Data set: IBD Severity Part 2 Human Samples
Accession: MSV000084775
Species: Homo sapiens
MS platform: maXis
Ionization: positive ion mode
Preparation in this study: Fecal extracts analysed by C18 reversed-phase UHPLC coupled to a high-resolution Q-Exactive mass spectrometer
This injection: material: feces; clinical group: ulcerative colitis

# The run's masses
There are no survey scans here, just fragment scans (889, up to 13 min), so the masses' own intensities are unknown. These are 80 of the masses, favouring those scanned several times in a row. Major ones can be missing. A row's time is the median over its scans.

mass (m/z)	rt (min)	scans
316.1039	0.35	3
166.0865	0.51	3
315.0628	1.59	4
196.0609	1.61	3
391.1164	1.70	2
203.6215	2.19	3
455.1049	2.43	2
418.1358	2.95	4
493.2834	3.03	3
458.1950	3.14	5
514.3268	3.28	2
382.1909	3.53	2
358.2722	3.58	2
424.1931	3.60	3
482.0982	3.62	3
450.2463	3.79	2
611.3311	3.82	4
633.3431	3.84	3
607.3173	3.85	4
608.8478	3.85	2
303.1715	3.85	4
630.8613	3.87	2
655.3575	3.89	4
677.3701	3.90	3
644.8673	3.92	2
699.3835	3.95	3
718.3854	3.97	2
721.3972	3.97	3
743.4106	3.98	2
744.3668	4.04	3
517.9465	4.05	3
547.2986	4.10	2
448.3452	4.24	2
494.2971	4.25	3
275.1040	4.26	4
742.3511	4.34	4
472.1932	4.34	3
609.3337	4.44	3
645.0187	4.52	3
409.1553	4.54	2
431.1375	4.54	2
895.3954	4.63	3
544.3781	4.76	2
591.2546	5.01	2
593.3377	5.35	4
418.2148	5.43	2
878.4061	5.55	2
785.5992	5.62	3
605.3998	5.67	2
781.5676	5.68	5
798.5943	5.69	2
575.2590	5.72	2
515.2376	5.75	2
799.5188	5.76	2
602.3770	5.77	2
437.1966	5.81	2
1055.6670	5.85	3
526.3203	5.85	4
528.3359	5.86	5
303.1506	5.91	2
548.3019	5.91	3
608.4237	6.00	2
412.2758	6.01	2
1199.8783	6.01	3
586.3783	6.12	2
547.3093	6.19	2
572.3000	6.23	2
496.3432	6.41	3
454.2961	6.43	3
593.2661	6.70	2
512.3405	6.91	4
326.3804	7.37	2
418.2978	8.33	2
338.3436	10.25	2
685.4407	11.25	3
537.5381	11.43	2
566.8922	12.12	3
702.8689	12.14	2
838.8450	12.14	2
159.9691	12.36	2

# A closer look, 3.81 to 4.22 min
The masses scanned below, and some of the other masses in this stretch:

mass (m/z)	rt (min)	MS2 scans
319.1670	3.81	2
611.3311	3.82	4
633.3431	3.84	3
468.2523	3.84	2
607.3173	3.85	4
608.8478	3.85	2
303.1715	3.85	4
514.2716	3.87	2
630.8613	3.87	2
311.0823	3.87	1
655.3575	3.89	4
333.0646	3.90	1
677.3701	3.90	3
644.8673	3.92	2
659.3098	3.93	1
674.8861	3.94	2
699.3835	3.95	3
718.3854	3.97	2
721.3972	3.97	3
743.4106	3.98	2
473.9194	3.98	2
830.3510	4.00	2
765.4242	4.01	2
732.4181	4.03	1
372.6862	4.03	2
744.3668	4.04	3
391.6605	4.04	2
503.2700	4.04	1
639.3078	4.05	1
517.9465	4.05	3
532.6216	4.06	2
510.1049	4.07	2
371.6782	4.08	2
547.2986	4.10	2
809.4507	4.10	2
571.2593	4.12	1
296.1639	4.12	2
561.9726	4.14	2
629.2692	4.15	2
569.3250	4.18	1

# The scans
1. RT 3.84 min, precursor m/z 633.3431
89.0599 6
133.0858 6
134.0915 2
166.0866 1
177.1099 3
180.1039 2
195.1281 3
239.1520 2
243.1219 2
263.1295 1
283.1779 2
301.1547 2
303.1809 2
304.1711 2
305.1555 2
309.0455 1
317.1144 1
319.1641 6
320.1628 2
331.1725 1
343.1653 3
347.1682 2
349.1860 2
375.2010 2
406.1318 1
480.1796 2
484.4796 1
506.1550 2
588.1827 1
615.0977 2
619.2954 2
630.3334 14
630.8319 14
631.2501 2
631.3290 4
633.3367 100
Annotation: Small ions: 133.0858 C6H13O3+, 89.0599 C4H9O2+. Formula: undetermined. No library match.

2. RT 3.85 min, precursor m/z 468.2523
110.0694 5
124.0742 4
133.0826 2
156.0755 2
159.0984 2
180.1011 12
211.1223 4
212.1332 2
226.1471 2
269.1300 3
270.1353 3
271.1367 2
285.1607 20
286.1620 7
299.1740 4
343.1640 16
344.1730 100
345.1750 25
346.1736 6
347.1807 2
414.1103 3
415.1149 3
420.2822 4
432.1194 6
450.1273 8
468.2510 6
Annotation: Ion formula probably C26H34N3O5+. A better scan would help confirm this.
Peak assignments:
  m/z 180.1011 C10H14NO2+
  m/z 285.1607 C22H21+
  m/z 343.1640 C19H23N2O4+
  m/z 346.1736 C18H24N3O4+
  m/z 468.2510 C26H34N3O5+ precursor

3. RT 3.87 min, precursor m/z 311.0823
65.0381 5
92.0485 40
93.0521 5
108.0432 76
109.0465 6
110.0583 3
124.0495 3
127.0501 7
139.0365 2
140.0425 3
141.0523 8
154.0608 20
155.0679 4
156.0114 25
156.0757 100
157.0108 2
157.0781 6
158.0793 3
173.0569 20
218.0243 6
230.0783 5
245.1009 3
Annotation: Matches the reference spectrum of Sulfadimethoxine. Formula C12H14N4O4S, ion [M+H]+, structure COc1cc(NS(=O)(=O)c2ccc(N)cc2)nc(OC)n1. Could also be Sulfadoxine (COc1ncnc(NS(=O)(=O)c2ccc(N)cc2)c1OC). Class: Benzene and substituted derivatives.
Peak assignments:
  m/z 65.0381 C5H5+
  m/z 92.0485 C6H6N+
  m/z 108.0432 C6H6NO+
  m/z 124.0495 C5H6N3O+
  m/z 127.0501 C5H7N2O2+
  m/z 154.0608 C6H8N3O2+
  m/z 156.0114 C6H6NO2S+
  m/z 156.0757 C6H10N3O2+
  m/z 173.0569 C9H7N3O+•
  m/z 245.1009 C12H13N4O2+ loss of H2O2S

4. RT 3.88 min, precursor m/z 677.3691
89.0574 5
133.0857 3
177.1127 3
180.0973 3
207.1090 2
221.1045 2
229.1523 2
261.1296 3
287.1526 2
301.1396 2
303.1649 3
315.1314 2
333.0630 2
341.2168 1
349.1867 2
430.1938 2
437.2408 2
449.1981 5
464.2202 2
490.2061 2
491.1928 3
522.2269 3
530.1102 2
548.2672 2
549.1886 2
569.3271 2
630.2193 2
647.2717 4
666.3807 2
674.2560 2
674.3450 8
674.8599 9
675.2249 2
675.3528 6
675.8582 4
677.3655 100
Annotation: Small ions: 133.0857 C6H13O3+. Formula: undetermined. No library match.

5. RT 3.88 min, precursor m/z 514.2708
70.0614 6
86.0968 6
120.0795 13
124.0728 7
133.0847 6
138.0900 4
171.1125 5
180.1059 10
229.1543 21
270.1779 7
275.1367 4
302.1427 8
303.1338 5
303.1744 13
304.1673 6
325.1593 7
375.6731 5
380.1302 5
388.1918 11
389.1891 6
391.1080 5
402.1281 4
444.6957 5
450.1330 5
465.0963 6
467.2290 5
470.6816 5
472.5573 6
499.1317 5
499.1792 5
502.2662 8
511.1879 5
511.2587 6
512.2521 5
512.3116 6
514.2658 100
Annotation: Small ions: 120.0795 C8H10N+, 86.0968 C5H12N+. Formula: undetermined. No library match.

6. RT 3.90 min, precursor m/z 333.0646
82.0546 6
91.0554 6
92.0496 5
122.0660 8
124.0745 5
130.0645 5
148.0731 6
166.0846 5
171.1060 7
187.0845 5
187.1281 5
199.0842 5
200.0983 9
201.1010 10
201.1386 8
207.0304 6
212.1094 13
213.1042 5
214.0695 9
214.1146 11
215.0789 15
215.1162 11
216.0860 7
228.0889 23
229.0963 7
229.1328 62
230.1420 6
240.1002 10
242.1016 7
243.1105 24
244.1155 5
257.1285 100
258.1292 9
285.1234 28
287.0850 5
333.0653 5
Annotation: Comes out with scan 3, and the two masses fit one molecule, C12H14N4O4S, as [M+H]+ there and [M+Na]+ here. The ion is then C12H14N4NaO4S+.

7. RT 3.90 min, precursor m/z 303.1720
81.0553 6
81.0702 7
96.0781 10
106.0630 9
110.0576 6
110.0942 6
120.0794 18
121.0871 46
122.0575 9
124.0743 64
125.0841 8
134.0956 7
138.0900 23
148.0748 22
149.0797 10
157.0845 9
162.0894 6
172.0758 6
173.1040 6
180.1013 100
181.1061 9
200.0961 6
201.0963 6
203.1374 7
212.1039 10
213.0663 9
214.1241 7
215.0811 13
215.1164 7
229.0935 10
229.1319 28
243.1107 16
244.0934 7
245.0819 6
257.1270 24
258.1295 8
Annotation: Ion C17H23N2O3+, likely [M+H]+ of C17H22N2O3; structure open.
Peak assignments:
  m/z 81.0702 C6H9+
  m/z 120.0794 C8H10N+
  m/z 121.0871 C8H11N+•
  m/z 124.0743 C7H10NO+
  m/z 134.0956 C9H12N+
  m/z 138.0900 C8H12NO+
  m/z 148.0748 C9H10NO+
  m/z 157.0845 C8H13O3+
  m/z 162.0894 C10H12NO+
  m/z 172.0758 C11H10NO+
  m/z 180.1013 C10H14NO2+
  m/z 203.1374 C9H19N2O3+
  m/z 215.0811 C12H11N2O2+ loss of C5H12O
  m/z 215.1164 C13H15N2O+ loss of C4H8O2
  m/z 229.1319 C14H17N2O+ loss of C3H6O2
  m/z 243.1107 C14H15N2O2+ loss of C3H8O
  m/z 257.1270 C15H17N2O2+ loss of C2H6O

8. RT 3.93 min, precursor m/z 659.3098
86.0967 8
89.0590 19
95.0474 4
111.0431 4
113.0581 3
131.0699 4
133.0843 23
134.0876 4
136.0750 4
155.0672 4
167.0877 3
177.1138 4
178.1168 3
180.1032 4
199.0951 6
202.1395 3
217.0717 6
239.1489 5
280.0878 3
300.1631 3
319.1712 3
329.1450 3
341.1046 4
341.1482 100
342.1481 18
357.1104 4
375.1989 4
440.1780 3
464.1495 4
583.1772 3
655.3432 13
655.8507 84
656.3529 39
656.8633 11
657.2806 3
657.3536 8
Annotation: Small ions: 89.0590 C4H9O2+, 86.0967 C5H12N+. Formula: undetermined. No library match.

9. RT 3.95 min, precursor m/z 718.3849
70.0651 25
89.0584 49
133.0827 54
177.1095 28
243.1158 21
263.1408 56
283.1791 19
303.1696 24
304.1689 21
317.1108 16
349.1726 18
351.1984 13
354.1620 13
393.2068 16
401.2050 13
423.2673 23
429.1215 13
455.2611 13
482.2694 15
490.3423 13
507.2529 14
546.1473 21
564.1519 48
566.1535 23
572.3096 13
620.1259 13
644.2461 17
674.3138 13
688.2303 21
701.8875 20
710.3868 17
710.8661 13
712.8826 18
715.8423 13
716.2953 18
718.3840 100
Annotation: Small ions: 89.0584 C4H9O2+, 70.0651 C4H8N+. Formula: undetermined. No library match.

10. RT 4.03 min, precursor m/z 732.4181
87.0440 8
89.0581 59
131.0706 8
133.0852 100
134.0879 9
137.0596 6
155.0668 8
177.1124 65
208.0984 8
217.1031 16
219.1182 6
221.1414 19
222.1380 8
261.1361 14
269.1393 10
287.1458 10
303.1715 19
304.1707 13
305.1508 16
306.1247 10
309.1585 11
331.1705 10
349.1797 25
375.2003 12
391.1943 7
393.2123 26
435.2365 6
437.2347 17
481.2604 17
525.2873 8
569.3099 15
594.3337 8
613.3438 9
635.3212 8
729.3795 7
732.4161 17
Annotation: Small ions: 89.0581 C4H9O2+, 87.0440 C4H7O2+. Formula: undetermined. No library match.

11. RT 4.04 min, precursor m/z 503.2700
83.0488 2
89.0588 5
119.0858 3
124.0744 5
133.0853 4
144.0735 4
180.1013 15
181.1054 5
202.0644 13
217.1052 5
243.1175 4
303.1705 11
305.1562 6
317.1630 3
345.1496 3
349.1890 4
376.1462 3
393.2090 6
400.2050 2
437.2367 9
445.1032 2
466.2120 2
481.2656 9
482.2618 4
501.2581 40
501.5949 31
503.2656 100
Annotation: Small ions: 119.0858 C9H11+, 89.0588 C4H9O2+. Formula: undetermined. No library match.

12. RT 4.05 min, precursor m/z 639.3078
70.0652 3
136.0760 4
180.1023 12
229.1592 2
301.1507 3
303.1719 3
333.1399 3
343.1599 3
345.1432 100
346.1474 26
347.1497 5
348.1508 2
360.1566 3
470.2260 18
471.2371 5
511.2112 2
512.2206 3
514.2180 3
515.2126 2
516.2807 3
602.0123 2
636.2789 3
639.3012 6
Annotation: Ion C33H43N4O9+, likely [M+H]+ of C33H42N4O9; structure open. Class: Tetrapyrroles and derivatives.
Peak assignments:
  m/z 136.0760 C8H10NO+
  m/z 345.1432 C18H21N2O5+
  m/z 470.2260 C25H32N3O6+
  m/z 639.3012 C33H43N4O9+ precursor

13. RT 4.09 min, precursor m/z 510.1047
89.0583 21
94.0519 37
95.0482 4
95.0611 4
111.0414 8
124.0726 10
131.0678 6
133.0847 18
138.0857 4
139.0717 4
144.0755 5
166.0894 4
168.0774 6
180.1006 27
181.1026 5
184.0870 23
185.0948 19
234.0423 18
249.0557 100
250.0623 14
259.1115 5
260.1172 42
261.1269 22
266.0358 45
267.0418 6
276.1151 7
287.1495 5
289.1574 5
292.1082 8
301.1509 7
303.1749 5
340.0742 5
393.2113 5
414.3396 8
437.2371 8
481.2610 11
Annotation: Small ions: 144.0755 C5H10N3O2+, 89.0583 C4H9O2+. Formula: undetermined. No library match.

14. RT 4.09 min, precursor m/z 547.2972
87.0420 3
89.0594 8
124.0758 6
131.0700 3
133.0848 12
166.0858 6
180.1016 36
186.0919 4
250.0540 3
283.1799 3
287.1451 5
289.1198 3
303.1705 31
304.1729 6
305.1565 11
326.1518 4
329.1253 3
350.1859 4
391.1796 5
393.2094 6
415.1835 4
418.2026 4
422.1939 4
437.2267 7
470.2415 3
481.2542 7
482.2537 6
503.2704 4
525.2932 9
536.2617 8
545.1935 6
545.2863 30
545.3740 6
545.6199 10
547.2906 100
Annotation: Small ions: 131.0700 C6H11O3+, 124.0758 C7H10NO+, 89.0594 C4H9O2+. Formula: undetermined. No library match.

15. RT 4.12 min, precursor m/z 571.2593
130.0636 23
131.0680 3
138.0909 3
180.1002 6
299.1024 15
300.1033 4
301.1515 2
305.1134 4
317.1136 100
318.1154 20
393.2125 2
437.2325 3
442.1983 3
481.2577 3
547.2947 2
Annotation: Ion C32H35N4O6+, likely [M+H]+ of C32H34N4O6; structure open.
Peak assignments:
  m/z 130.0636 C9H8N+
  m/z 180.1002 C10H14NO2+
  m/z 299.1024 C16H15N2O4+

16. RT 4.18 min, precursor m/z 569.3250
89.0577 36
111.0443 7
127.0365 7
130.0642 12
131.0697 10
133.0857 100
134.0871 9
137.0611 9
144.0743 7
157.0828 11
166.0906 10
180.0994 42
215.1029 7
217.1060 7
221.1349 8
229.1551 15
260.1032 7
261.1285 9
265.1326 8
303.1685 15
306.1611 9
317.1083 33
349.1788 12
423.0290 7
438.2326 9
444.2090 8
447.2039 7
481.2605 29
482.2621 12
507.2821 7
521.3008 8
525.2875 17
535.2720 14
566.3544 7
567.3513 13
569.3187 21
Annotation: Small ions: 133.0857 C6H13O3+, 130.0642 C9H8N+, 111.0443 C6H7O2+. Formula: undetermined. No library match.

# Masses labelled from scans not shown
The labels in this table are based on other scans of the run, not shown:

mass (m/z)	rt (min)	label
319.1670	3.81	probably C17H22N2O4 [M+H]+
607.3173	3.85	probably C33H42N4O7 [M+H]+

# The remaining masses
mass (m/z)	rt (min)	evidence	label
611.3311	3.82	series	likely an ethoxylated polymer, one of a series with steps of C2H4O
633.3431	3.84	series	likely an ethoxylated polymer, one of a series with steps of C2H4O
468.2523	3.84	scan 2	tentatively C26H34N3O5+
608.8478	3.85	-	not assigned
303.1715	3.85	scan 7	probably C17H22N2O3 [M+H]+
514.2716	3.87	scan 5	not assigned
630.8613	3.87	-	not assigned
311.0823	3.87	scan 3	putatively Sulfadimethoxine or an isomer, C12H14N4O4S [M+H]+, often an added standard
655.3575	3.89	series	likely an ethoxylated polymer, one of a series with steps of C2H4O
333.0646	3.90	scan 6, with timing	probably [M+Na]+ of the molecule that gives 311.0823 (putatively Sulfadimethoxine or an isomer), often an added standard
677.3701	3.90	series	likely an ethoxylated polymer, one of a series with steps of C2H4O
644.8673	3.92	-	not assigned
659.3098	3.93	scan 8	not assigned
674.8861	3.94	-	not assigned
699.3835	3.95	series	likely an ethoxylated polymer, one of a series with steps of C2H4O
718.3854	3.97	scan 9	not assigned
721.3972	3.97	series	likely an ethoxylated polymer, one of a series with steps of C2H4O
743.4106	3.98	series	likely an ethoxylated polymer, one of a series with steps of C2H4O
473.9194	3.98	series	likely an ethoxylated polymer, one of a series with steps of C2H4O
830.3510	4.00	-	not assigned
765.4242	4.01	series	likely an ethoxylated polymer, one of a series with steps of C2H4O
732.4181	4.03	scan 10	not assigned
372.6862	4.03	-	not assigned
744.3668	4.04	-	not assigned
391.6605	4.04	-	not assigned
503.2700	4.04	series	likely an ethoxylated polymer, one of a series with steps of C2H4O
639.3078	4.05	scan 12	probably C33H42N4O9 [M+H]+
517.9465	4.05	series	likely an ethoxylated polymer, one of a series with steps of C2H4O
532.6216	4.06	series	likely an ethoxylated polymer, one of a series with steps of C2H4O
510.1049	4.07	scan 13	not assigned
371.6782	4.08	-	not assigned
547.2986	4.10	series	likely an ethoxylated polymer, one of a series with steps of C2H4O
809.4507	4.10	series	likely an ethoxylated polymer, one of a series with steps of C2H4O
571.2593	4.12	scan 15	probably C32H34N4O6 [M+H]+
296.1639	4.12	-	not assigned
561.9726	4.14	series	likely an ethoxylated polymer, one of a series with steps of C2H4O
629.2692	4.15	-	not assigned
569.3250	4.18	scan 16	not assigned

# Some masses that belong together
- At 3.87 min, 2 masses probably come from one molecule, putatively Sulfadimethoxine or an isomer (C12H14N4O4S), often an added standard: 311.0823 [M+H]+ and 333.0646 [M+Na]+.